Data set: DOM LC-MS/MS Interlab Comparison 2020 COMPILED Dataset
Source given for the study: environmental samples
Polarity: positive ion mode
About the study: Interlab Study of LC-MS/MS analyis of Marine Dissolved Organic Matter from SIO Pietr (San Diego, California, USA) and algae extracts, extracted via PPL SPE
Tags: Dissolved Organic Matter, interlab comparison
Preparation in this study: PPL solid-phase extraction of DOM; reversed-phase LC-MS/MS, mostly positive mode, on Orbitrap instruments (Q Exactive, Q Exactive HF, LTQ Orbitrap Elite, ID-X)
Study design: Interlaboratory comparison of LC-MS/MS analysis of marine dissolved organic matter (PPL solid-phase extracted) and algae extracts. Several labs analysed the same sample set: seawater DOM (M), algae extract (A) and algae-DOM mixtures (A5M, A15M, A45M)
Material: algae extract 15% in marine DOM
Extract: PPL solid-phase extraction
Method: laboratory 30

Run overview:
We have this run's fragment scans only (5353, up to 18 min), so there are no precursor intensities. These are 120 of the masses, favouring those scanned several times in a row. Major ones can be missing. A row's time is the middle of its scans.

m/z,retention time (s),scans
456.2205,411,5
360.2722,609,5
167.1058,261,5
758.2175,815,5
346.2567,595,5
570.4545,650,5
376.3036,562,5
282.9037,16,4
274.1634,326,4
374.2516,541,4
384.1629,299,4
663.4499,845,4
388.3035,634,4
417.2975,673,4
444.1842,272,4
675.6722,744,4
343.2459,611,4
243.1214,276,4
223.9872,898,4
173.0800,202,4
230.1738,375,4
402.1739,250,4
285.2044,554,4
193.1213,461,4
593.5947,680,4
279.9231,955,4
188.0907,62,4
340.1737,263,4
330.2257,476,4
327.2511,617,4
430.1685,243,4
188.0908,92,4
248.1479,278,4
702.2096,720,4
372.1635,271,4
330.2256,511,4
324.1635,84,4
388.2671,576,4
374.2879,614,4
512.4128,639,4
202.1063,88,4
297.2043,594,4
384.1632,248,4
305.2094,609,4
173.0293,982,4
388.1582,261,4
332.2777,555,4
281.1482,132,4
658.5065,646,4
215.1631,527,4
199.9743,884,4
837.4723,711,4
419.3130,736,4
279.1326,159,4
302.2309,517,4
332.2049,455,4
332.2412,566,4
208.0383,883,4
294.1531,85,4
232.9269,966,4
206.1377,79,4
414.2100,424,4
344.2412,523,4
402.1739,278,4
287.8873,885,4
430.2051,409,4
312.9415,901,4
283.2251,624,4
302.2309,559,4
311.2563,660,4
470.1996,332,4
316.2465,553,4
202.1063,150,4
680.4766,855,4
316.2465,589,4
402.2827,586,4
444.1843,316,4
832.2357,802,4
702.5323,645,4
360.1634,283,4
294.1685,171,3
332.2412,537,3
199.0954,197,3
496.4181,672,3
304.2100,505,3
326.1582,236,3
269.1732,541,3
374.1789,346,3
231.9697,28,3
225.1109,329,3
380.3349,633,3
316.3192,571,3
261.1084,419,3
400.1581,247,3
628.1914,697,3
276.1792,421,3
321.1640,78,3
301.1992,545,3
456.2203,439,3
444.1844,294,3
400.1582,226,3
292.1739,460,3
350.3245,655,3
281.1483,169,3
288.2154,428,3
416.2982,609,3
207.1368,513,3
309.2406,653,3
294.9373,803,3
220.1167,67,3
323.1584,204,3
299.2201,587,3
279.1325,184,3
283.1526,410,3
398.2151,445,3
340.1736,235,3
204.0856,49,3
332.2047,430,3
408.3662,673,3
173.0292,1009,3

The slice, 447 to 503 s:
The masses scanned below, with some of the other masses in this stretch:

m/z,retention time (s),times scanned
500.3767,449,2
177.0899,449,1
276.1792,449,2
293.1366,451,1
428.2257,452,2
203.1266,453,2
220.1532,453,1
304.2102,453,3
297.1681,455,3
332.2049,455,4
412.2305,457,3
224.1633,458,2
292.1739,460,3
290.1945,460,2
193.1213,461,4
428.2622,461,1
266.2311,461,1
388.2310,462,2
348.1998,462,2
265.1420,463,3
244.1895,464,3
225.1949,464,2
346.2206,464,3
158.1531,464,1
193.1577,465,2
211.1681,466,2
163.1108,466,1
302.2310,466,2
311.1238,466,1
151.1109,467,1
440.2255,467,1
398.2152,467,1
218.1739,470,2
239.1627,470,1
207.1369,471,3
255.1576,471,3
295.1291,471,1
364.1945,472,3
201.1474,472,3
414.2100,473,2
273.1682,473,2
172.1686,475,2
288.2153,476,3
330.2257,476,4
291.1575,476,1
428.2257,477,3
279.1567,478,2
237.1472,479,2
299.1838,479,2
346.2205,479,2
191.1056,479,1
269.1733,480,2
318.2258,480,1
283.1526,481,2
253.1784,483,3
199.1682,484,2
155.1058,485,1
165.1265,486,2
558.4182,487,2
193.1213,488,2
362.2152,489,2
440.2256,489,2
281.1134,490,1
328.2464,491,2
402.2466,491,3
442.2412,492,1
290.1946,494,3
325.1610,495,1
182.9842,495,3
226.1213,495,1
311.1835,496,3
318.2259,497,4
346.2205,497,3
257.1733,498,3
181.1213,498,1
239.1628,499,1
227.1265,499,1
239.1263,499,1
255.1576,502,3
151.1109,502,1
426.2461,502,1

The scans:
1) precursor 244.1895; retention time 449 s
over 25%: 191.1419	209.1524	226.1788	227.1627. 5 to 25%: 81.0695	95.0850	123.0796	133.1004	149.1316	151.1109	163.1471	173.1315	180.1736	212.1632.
The ion is C13H26NO3+.
Peak formulas, by exact mass:
  m/z 81.0695 C6H9+
  m/z 95.0850 C7H11+
  m/z 123.0796 C8H11O+
  m/z 133.1004 C10H13+
  m/z 149.1316 C11H17+
  m/z 151.1109 C10H15O+
  m/z 163.1471 C12H19+
  m/z 173.1315 C13H17+
  m/z 180.1736 C12H22N+ loss of CH2O2 + H2O
  m/z 191.1419 C13H19O+ loss of 2 H2O + NH3
  m/z 209.1524 C13H21O2+ loss of H2O + NH3
  m/z 212.1632 C12H22NO2+ loss of CH4O
  m/z 226.1788 C13H24NO2+ loss of H2O
  m/z 227.1627 C13H23O3+ loss of NH3

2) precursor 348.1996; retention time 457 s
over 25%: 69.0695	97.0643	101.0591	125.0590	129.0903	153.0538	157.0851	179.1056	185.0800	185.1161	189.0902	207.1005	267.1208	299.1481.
C16H30NO7+; most likely C16H26O7 as [M+NH4]+. No structure assigned.
Peak formulas, by exact mass:
  m/z 69.0695 C5H9+
  m/z 97.0643 C6H9O+
  m/z 101.0591 C5H9O2+
  m/z 125.0590 C7H9O2+
  m/z 129.0903 C7H13O2+
  m/z 153.0538 C8H9O3+
  m/z 157.0851 C8H13O3+
  m/z 179.1056 C11H15O2+
  m/z 185.0800 C9H13O4+
  m/z 185.1161 C10H17O3+
  m/z 189.0902 C12H13O2+
  m/z 267.1208 C14H19O5+
  m/z 299.1481 C15H23O6+

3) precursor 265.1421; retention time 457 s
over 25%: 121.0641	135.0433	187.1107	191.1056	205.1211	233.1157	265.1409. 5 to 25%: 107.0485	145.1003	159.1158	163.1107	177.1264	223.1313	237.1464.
The ion is C15H21O4+.
Peak formulas, by exact mass:
  m/z 107.0485 C7H7O+
  m/z 121.0641 C8H9O+
  m/z 135.0433 C8H7O2+
  m/z 145.1003 C11H13+
  m/z 159.1158 C12H15+
  m/z 163.1107 C11H15O+
  m/z 177.1264 C12H17O+ loss of C3H4O3
  m/z 187.1107 C13H15O+ loss of C2H6O3
  m/z 191.1056 C12H15O2+ loss of C3H6O2
  m/z 205.1211 C13H17O2+ loss of C2H4O2
  m/z 223.1313 C13H19O3+ loss of C2H2O
  m/z 233.1157 C14H17O3+ loss of CH4O
  m/z 237.1464 C14H21O3+ loss of CO
  m/z 265.1409 precursor

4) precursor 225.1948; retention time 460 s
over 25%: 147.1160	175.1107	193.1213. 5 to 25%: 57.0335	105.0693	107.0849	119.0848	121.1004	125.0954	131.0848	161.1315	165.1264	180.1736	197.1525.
The ion is C13H25N2O+. A better scan would help confirm this.
Peak formulas, by exact mass:
  m/z 57.0335 C3H5O+
  m/z 105.0693 C8H9+
  m/z 107.0849 C8H11+
  m/z 119.0848 C9H11+
  m/z 121.1004 C9H13+
  m/z 125.0954 C8H13O+
  m/z 147.1160 C11H15+
  m/z 161.1315 C12H17+
  m/z 165.1264 C11H17O+ loss of C2H8N2
  m/z 180.1736 C12H22N+ loss of CH3NO

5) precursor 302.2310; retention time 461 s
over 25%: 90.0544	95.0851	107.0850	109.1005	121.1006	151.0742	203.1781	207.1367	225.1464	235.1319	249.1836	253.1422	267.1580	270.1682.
The ion is C16H32NO4+. A better scan would help confirm this.
Peak formulas, by exact mass:
  m/z 95.0851 C7H11+
  m/z 107.0850 C8H11+
  m/z 109.1005 C8H13+
  m/z 121.1006 C9H13+
  m/z 151.0742 C9H11O2+
  m/z 203.1781 C15H23+
  m/z 207.1367 C13H19O2+
  m/z 225.1464 C13H21O3+
  m/z 249.1836 C16H25O2+ loss of 2 H2O + NH3

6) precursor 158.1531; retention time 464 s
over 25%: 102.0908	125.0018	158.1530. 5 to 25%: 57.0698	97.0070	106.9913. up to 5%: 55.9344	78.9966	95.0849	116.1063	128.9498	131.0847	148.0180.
C9H20NO+; most likely C9H19NO as [M+H]+. No structure assigned.

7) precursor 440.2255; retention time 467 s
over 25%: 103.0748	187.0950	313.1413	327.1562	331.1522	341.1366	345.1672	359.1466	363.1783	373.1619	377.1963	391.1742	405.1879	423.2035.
C22H34NO8+; most likely C22H30O8 as [M+NH4]+. No structure assigned.
Peak formulas, by exact mass:
  m/z 103.0748 C5H11O2+
  m/z 187.0950 C9H15O4+
  m/z 313.1413 C19H21O4+
  m/z 327.1562 C20H23O4+
  m/z 331.1522 C19H23O5+
  m/z 341.1366 C20H21O5+
  m/z 345.1672 C20H25O5+
  m/z 359.1466 C20H23O6+
  m/z 363.1783 C20H27O6+ loss of C2H7NO2
  m/z 373.1619 C21H25O6+
  m/z 405.1879 C22H29O7+ loss of H2O + NH3

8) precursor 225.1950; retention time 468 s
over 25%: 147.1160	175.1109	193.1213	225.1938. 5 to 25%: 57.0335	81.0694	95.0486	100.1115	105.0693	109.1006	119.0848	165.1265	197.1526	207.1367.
[M+H]+ of C13H24N2O; a weak lead is Dicyclohexylurea, O=C(NC1CCCCC1)NC1CCCCC1 or something close to it. A better scan would help confirm this.
Chance of each structure for C13H24N2O [M+H]+:
  Dicyclohexylurea, O=C(NC1CCCCC1)NC1CCCCC1, p=0.45
  something else, p=0.55
Peak formulas, by exact mass:
  m/z 57.0335 C3H5O+
  m/z 81.0694 C6H9+
  m/z 95.0486 C6H7O+
  m/z 100.1115 C6H14N+
  m/z 105.0693 C8H9+
  m/z 109.1006 C8H13+
  m/z 119.0848 C9H11+
  m/z 147.1160 C11H15+
  m/z 165.1265 C11H17O+ loss of C2H8N2
  m/z 225.1938 precursor

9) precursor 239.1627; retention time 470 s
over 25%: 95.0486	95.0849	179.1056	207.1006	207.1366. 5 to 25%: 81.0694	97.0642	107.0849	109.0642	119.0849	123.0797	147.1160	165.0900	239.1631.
C14H23O3+; most likely C14H22O3 as [M+H]+. No structure assigned.
Peak formulas, by exact mass:
  m/z 81.0694 C6H9+
  m/z 95.0486 C6H7O+
  m/z 95.0849 C7H11+
  m/z 97.0642 C6H9O+
  m/z 107.0849 C8H11+
  m/z 109.0642 C7H9O+
  m/z 119.0849 C9H11+
  m/z 123.0797 C8H11O+
  m/z 147.1160 C11H15+ loss of C3H8O3
  m/z 165.0900 C10H13O2+ loss of C4H10O
  m/z 179.1056 C11H15O2+ loss of C3H8O
  m/z 207.1366 C13H19O2+ loss of CH4O
  m/z 239.1631 precursor

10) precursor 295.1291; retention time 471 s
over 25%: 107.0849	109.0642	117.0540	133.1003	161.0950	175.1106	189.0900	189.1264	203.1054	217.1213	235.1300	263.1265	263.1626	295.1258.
C14H24KO4+; most likely C14H24O4 as [M+K]+. No structure assigned. Another ion of the same compound would help confirm this.
Peak formulas, by exact mass:
  m/z 107.0849 C8H11+
  m/z 109.0642 C7H9O+
  m/z 117.0540 C5H9O3+
  m/z 133.1003 C10H13+
  m/z 161.0950 C11H13O+
  m/z 175.1106 C12H15O+
  m/z 189.1264 C13H17O+
  m/z 295.1258 precursor

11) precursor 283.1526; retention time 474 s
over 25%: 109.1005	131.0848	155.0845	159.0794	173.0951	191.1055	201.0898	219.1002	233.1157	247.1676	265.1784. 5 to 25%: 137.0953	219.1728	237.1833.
C15H23O5+; most likely C15H22O5 as [M+H]+. No structure assigned.
Peak formulas, by exact mass:
  m/z 109.1005 C8H13+
  m/z 131.0848 C10H11+
  m/z 137.0953 C9H13O+
  m/z 155.0845 C12H11+
  m/z 173.0951 C12H13O+
  m/z 191.1055 C12H15O2+ loss of C3H8O3
  m/z 201.0898 C13H13O2+
  m/z 219.1002 C13H15O3+
  m/z 233.1157 C14H17O3+

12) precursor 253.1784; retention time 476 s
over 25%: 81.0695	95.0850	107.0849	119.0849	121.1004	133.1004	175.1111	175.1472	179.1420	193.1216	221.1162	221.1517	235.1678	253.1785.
C15H25O3+; most likely C15H24O3 as [M+H]+. No structure assigned.
Peak formulas, by exact mass:
  m/z 81.0695 C6H9+
  m/z 95.0850 C7H11+
  m/z 107.0849 C8H11+
  m/z 119.0849 C9H11+
  m/z 121.1004 C9H13+
  m/z 133.1004 C10H13+
  m/z 175.1111 C12H15O+
  m/z 175.1472 C13H19+ loss of C2H6O3
  m/z 179.1420 C12H19O+ loss of C3H6O2
  m/z 193.1216 C12H17O2+ loss of C3H8O
  m/z 221.1517 C14H21O2+ loss of CH4O
  m/z 235.1678 C15H23O2+ loss of H2O
  m/z 253.1785 precursor

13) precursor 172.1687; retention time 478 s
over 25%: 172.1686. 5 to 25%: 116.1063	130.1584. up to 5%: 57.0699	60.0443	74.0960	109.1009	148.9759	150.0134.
Likely N,N-Dibutylacetamide, CCCCN(CCCC)C(C)=O (C10H21NO, [M+H]+).
Chance of each structure for C10H21NO [M+H]+:
  N,N-Dibutylacetamide, CCCCN(CCCC)C(C)=O, p=0.71
  something else, p=0.29
Peak formulas, by exact mass:
  m/z 57.0699 C4H9+
  m/z 60.0443 C2H6NO+
  m/z 74.0960 C4H12N+ loss of C6H10O
  m/z 109.1009 C8H13+
  m/z 116.1063 C6H14NO+ loss of C4H8
  m/z 130.1584 C8H20N+ loss of C2H2O
  m/z 172.1686 precursor

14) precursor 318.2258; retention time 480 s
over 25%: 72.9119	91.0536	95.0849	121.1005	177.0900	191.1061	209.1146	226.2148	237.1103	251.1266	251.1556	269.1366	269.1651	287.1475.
The ion is C16H32NO5+. A better scan would help confirm this.

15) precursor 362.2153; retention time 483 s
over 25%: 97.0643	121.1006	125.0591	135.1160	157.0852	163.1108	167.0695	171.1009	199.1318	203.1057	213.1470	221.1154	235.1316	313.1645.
C17H32NO7+; most likely C17H28O7 as [M+NH4]+. No structure assigned.
Peak formulas, by exact mass:
  m/z 97.0643 C6H9O+
  m/z 121.1006 C9H13+
  m/z 125.0591 C7H9O2+
  m/z 135.1160 C10H15+
  m/z 157.0852 C8H13O3+
  m/z 163.1108 C11H15O+
  m/z 167.0695 C9H11O3+
  m/z 171.1009 C9H15O3+
  m/z 199.1318 C11H19O3+
  m/z 213.1470 C12H21O3+
  m/z 235.1316 C14H19O3+

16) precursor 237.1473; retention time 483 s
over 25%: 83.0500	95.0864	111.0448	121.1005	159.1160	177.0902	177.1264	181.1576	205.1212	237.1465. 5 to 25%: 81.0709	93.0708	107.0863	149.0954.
C14H21O3+; most likely C14H20O3 as [M+H]+. No structure assigned.
Peak formulas, by exact mass:
  m/z 121.1005 C9H13+
  m/z 149.0954 C10H13O+ loss of C4H8O2
  m/z 159.1160 C12H15+ loss of C2H6O3
  m/z 177.0902 C11H13O2+ loss of C3H8O
  m/z 177.1264 C12H17O+ loss of C2H4O2
  m/z 181.1576 C12H21O+ loss of C2O2
  m/z 205.1212 C13H17O2+ loss of CH4O
  m/z 237.1465 precursor

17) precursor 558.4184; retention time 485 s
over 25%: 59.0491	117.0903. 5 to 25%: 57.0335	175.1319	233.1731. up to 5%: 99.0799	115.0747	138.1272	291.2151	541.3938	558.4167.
Likely PPG (9), CC(O)COC(C)COC(C)COC(C)COC(C)COC(C)COC(C)COC(C)COC(C)CO (C27H56O10, [M+NH4]+). Likely class: Organooxygen compounds.
Chance of each structure for C27H56O10 [M+NH4]+:
  PPG (9), CC(O)COC(C)COC(C)COC(C)COC(C)COC(C)COC(C)COC(C)COC(C)CO, p=0.88
  something else, p=0.12
Peak formulas, by exact mass:
  m/z 57.0335 C3H5O+
  m/z 59.0491 C3H7O+
  m/z 117.0903 C6H13O2+
  m/z 175.1319 C9H19O3+
  m/z 233.1731 C12H25O4+
  m/z 558.4167 precursor

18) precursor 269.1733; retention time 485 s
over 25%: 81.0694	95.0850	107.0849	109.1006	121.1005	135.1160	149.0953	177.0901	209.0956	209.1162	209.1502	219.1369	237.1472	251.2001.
The ion is C15H25O4+.
Peak formulas, by exact mass:
  m/z 81.0694 C6H9+
  m/z 95.0850 C7H11+
  m/z 107.0849 C8H11+
  m/z 109.1006 C8H13+
  m/z 121.1005 C9H13+
  m/z 135.1160 C10H15+
  m/z 149.0953 C10H13O+
  m/z 209.1162 C12H17O3+ loss of C3H8O
  m/z 219.1369 C14H19O2+
  m/z 237.1472 C14H21O3+ loss of CH4O

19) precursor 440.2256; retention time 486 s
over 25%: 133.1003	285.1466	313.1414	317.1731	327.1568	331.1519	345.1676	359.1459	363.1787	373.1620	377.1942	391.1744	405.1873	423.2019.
C22H34NO8+; most likely C22H30O8 as [M+NH4]+. No structure assigned.
Peak formulas, by exact mass:
  m/z 133.1003 C10H13+
  m/z 313.1414 C19H21O4+
  m/z 317.1731 C19H25O4+
  m/z 327.1568 C20H23O4+
  m/z 331.1519 C19H23O5+
  m/z 345.1676 C20H25O5+
  m/z 359.1459 C20H23O6+
  m/z 363.1787 C20H27O6+ loss of C2H7NO2
  m/z 373.1620 C21H25O6+
  m/z 377.1942 C21H29O6+ loss of CH5NO2
  m/z 405.1873 C22H29O7+ loss of H2O + NH3

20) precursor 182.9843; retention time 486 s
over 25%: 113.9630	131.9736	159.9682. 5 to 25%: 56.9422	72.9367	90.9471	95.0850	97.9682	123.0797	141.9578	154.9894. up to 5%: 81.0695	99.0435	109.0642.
Likely inorganic or metal-containing ion.

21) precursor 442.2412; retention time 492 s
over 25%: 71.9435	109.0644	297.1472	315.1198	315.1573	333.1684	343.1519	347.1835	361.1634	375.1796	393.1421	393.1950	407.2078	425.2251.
C22H36NO8+; most likely C22H32O8 as [M+NH4]+. No structure assigned.

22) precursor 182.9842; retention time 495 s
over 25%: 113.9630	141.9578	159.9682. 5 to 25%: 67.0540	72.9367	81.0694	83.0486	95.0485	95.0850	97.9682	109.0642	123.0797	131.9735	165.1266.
Likely inorganic or metal-containing ion. A better scan would help confirm this.

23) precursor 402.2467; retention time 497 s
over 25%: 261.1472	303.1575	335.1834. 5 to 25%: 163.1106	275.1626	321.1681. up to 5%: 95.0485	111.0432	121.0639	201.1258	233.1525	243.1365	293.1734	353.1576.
C20H36NO7+; most likely C20H32O7 as [M+NH4]+. No structure assigned.
Peak formulas, by exact mass:
  m/z 163.1106 C11H15O+
  m/z 275.1626 C17H23O3+
  m/z 303.1575 C18H23O4+
  m/z 321.1681 C18H25O5+
  m/z 335.1834 C19H27O5+

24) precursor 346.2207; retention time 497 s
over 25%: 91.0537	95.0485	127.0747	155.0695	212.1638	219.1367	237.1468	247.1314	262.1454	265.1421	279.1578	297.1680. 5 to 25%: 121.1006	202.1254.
The ion is C17H32NO6+.
Peak formulas, by exact mass:
  m/z 91.0537 C7H7+
  m/z 95.0485 C6H7O+
  m/z 121.1006 C9H13+
  m/z 127.0747 C7H11O2+
  m/z 155.0695 C8H11O3+
  m/z 212.1638 C12H22NO2+
  m/z 219.1367 C14H19O2+
  m/z 237.1468 C14H21O3+
  m/z 247.1314 C15H19O3+
  m/z 265.1421 C15H21O4+
  m/z 279.1578 C16H23O4+
  m/z 297.1680 C16H25O5+

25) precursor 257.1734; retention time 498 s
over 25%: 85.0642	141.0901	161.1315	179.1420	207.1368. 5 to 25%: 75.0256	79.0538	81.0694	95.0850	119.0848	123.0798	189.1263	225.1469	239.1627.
The ion is C14H25O4+.
Peak formulas, by exact mass:
  m/z 79.0538 C6H7+
  m/z 81.0694 C6H9+
  m/z 85.0642 C5H9O+
  m/z 95.0850 C7H11+
  m/z 119.0848 C9H11+
  m/z 123.0798 C8H11O+
  m/z 141.0901 C8H13O2+
  m/z 161.1315 C12H17+
  m/z 179.1420 C12H19O+ loss of C2H6O3
  m/z 189.1263 C13H17O+
  m/z 207.1368 C13H19O2+
  m/z 225.1469 C13H21O3+ loss of CH4O
  m/z 239.1627 C14H23O3+ loss of H2O

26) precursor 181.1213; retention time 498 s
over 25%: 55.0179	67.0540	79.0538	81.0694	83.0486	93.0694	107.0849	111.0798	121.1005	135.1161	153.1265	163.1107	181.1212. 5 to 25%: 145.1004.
The ion is C11H17O2+.
Peak formulas, by exact mass:
  m/z 55.0179 C3H3O+
  m/z 67.0540 C5H7+
  m/z 79.0538 C6H7+
  m/z 81.0694 C6H9+
  m/z 83.0486 C5H7O+ loss of C6H10O
  m/z 93.0694 C7H9+ loss of C4H8O2
  m/z 107.0849 C8H11+ loss of C3H6O2
  m/z 111.0798 C7H11O+ loss of C4H6O
  m/z 121.1005 C9H13+ loss of C2H4O2
  m/z 135.1161 C10H15+ loss of CH2O2
  m/z 145.1004 C11H13+ loss of 2 H2O
  m/z 153.1265 C10H17O+ loss of CO
  m/z 163.1107 C11H15O+ loss of H2O
  m/z 181.1212 precursor

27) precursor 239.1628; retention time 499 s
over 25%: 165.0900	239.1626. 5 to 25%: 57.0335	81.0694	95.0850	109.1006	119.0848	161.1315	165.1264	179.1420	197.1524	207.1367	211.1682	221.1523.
The ion is C14H23O3+.
Peak formulas, by exact mass:
  m/z 57.0335 C3H5O+
  m/z 81.0694 C6H9+
  m/z 95.0850 C7H11+
  m/z 109.1006 C8H13+
  m/z 119.0848 C9H11+
  m/z 161.1315 C12H17+ loss of C2H6O3
  m/z 165.0900 C10H13O2+ loss of C4H10O
  m/z 165.1264 C11H17O+ loss of C3H6O2
  m/z 179.1420 C12H19O+ loss of C2H4O2
  m/z 197.1524 C12H21O2+ loss of C2H2O
  m/z 207.1367 C13H19O2+ loss of CH4O
  m/z 211.1682 C13H23O2+ loss of CO
  m/z 221.1523 C14H21O2+ loss of H2O
  m/z 239.1626 precursor

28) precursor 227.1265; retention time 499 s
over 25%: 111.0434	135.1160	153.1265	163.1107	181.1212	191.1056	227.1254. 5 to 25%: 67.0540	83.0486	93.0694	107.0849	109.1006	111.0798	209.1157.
The ion is C12H19O4+.
Peak formulas, by exact mass:
  m/z 67.0540 C5H7+
  m/z 83.0486 C5H7O+
  m/z 93.0694 C7H9+
  m/z 107.0849 C8H11+
  m/z 109.1006 C8H13+
  m/z 111.0434 C6H7O2+
  m/z 111.0798 C7H11O+
  m/z 135.1160 C10H15+ loss of C2H4O4
  m/z 153.1265 C10H17O+ loss of C2H2O3
  m/z 163.1107 C11H15O+ loss of CH2O2 + H2O
  m/z 181.1212 C11H17O2+ loss of CH2O2
  m/z 191.1056 C12H15O2+ loss of 2 H2O
  m/z 209.1157 C12H17O3+ loss of H2O
  m/z 227.1254 precursor

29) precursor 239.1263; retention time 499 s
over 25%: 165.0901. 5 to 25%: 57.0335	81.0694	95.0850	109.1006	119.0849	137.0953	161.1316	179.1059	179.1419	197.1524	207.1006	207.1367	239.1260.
C13H19O4+; most likely C13H18O4 as [M+H]+. No structure assigned.
Peak formulas, by exact mass:
  m/z 57.0335 C3H5O+
  m/z 81.0694 C6H9+
  m/z 95.0850 C7H11+
  m/z 109.1006 C8H13+
  m/z 119.0849 C9H11+
  m/z 137.0953 C9H13O+
  m/z 161.1316 C12H17+ loss of CH2O4
  m/z 165.0901 C10H13O2+ loss of C3H6O2
  m/z 179.1059 C11H15O2+ loss of C2H4O2
  m/z 207.1006 C12H15O3+ loss of CH4O
  m/z 239.1260 precursor

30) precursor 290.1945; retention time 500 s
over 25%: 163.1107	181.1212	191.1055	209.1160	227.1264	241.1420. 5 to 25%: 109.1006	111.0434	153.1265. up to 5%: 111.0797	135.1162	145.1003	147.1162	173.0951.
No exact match. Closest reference: 4-Oxododecanedioic acid, O=C(O)CCCCCCCC(=O)CCC(=O)O ([M+NH4]+ 262.1649), shifted by +28.0313 (+C2H4). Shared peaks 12, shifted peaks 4. So [M+NH4]+ of C14H24O5. The link is tentative.
Peak formulas, by exact mass:
  m/z 109.1006 C8H13+
  m/z 111.0434 C6H7O2+
  m/z 111.0797 C7H11O+
  m/z 135.1162 C10H15+
  m/z 145.1003 C11H13+
  m/z 147.1162 C11H15+
  m/z 153.1265 C10H17O+
  m/z 163.1107 C11H15O+
  m/z 173.0951 C12H13O+
  m/z 181.1212 C11H17O2+
  m/z 191.1055 C12H15O2+
  m/z 209.1160 C12H17O3+
  m/z 227.1264 C12H19O4+

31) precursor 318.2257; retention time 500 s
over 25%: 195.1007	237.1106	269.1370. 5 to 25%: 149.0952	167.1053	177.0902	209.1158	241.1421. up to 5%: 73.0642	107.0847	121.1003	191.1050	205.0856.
The ion is C16H32NO5+. A better scan would help confirm this. Much of the strong signal is not assigned to this ion.

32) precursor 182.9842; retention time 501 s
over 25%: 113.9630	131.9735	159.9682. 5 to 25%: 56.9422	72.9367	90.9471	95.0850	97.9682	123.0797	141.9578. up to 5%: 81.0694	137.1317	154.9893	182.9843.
Likely inorganic or metal-containing ion.

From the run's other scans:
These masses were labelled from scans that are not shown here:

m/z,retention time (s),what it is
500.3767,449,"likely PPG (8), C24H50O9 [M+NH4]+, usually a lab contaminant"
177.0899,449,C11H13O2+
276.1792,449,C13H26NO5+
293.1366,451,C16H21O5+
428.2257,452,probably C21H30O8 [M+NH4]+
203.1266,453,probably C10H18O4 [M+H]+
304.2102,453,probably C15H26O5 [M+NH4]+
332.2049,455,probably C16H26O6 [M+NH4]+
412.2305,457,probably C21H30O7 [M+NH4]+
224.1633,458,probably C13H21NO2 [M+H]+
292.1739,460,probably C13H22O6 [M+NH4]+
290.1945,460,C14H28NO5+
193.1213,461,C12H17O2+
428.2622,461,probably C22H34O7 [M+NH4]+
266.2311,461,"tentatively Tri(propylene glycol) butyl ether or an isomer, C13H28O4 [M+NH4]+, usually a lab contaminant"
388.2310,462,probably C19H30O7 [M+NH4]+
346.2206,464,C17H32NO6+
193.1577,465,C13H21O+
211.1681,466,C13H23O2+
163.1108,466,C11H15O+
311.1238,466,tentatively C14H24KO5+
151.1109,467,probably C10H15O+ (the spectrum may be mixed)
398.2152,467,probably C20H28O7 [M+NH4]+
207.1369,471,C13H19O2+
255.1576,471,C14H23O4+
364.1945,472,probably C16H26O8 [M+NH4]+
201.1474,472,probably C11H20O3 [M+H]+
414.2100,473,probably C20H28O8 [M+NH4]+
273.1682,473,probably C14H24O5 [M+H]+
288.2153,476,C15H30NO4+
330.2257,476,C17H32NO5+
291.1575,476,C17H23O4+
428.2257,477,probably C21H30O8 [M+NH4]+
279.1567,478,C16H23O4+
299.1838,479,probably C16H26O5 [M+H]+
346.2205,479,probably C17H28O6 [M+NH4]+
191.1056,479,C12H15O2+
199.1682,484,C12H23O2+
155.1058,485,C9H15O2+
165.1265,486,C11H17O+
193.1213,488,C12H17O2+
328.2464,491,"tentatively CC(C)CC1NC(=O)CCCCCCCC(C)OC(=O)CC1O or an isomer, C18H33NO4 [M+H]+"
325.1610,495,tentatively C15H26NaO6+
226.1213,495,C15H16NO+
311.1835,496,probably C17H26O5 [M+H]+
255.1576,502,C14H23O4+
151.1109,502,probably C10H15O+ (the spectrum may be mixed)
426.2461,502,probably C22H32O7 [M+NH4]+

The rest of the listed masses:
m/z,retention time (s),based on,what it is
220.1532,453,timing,probably [M+NH4]+ of the molecule that gives 203.1266 (C10H18O4)
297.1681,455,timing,probably [M+H-H2O]+ of the molecule that gives 332.2049 (C16H26O6)
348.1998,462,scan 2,probably C16H26O7 [M+NH4]+
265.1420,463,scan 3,C15H21O4+
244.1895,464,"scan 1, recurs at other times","C13H26NO3+ (perhaps background, or a peak's tail)"
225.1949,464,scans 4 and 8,"tentatively Dicyclohexylurea or an isomer, C13H24N2O [M+H]+, usually a lab contaminant"
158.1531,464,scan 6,probably C9H19NO [M+H]+
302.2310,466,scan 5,probably C16H32NO4+
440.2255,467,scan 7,probably C22H30O8 [M+NH4]+
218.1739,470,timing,probably [M+NH4]+ of the molecule that gives 201.1474 (C11H20O3)
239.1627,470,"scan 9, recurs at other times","probably C14H22O3 [M+H]+ (perhaps background, or a peak's tail)"
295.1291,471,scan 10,probably C14H24O4 [M+K]+
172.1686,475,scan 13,"likely N,N-Dibutylacetamide, C10H21NO [M+H]+, usually a lab contaminant"
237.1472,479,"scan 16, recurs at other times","probably C14H20O3 [M+H]+ (perhaps background, or a peak's tail)"
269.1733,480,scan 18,C15H25O4+
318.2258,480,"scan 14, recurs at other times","probably C16H32NO5+ (perhaps background, or a peak's tail)"
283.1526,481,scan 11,probably C15H22O5 [M+H]+
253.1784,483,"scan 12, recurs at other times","probably C15H24O3 [M+H]+ (perhaps background, or a peak's tail)"
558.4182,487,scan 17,"likely PPG (9), C27H56O10 [M+NH4]+, usually a lab contaminant"
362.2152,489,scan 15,probably C17H28O7 [M+NH4]+
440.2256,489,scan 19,probably C22H30O8 [M+NH4]+
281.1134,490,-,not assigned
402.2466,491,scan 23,probably C20H32O7 [M+NH4]+
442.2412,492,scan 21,probably C22H32O8 [M+NH4]+
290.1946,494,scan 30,probably C14H24O5 [M+NH4]+
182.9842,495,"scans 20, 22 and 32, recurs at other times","probably an inorganic or metal-containing ion (perhaps background, or a peak's tail)"
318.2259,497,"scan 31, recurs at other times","probably C16H32NO5+ (the spectrum may be mixed) (perhaps background, or a peak's tail)"
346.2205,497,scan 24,C17H32NO6+
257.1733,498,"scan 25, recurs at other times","C14H25O4+ (perhaps background, or a peak's tail)"
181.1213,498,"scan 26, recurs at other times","C11H17O2+ (perhaps background, or a peak's tail)"
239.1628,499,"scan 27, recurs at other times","C14H23O3+ (perhaps background, or a peak's tail)"
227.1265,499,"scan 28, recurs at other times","C12H19O4+ (perhaps background, or a peak's tail)"
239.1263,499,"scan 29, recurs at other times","probably C13H18O4 [M+H]+ (perhaps background, or a peak's tail)"

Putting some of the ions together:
- At 453 s, 2 masses probably come from one molecule, C10H18O4: 203.1266 [M+H]+ and 220.1532 [M+NH4]+.
- At 455 s, 2 masses probably come from one molecule, C16H26O6: 332.2049 [M+NH4]+ and 297.1681 [M+H-H2O]+.
- At 472 s, 2 masses probably come from one molecule, C11H20O3: 201.1474 [M+H]+ and 218.1739 [M+NH4]+.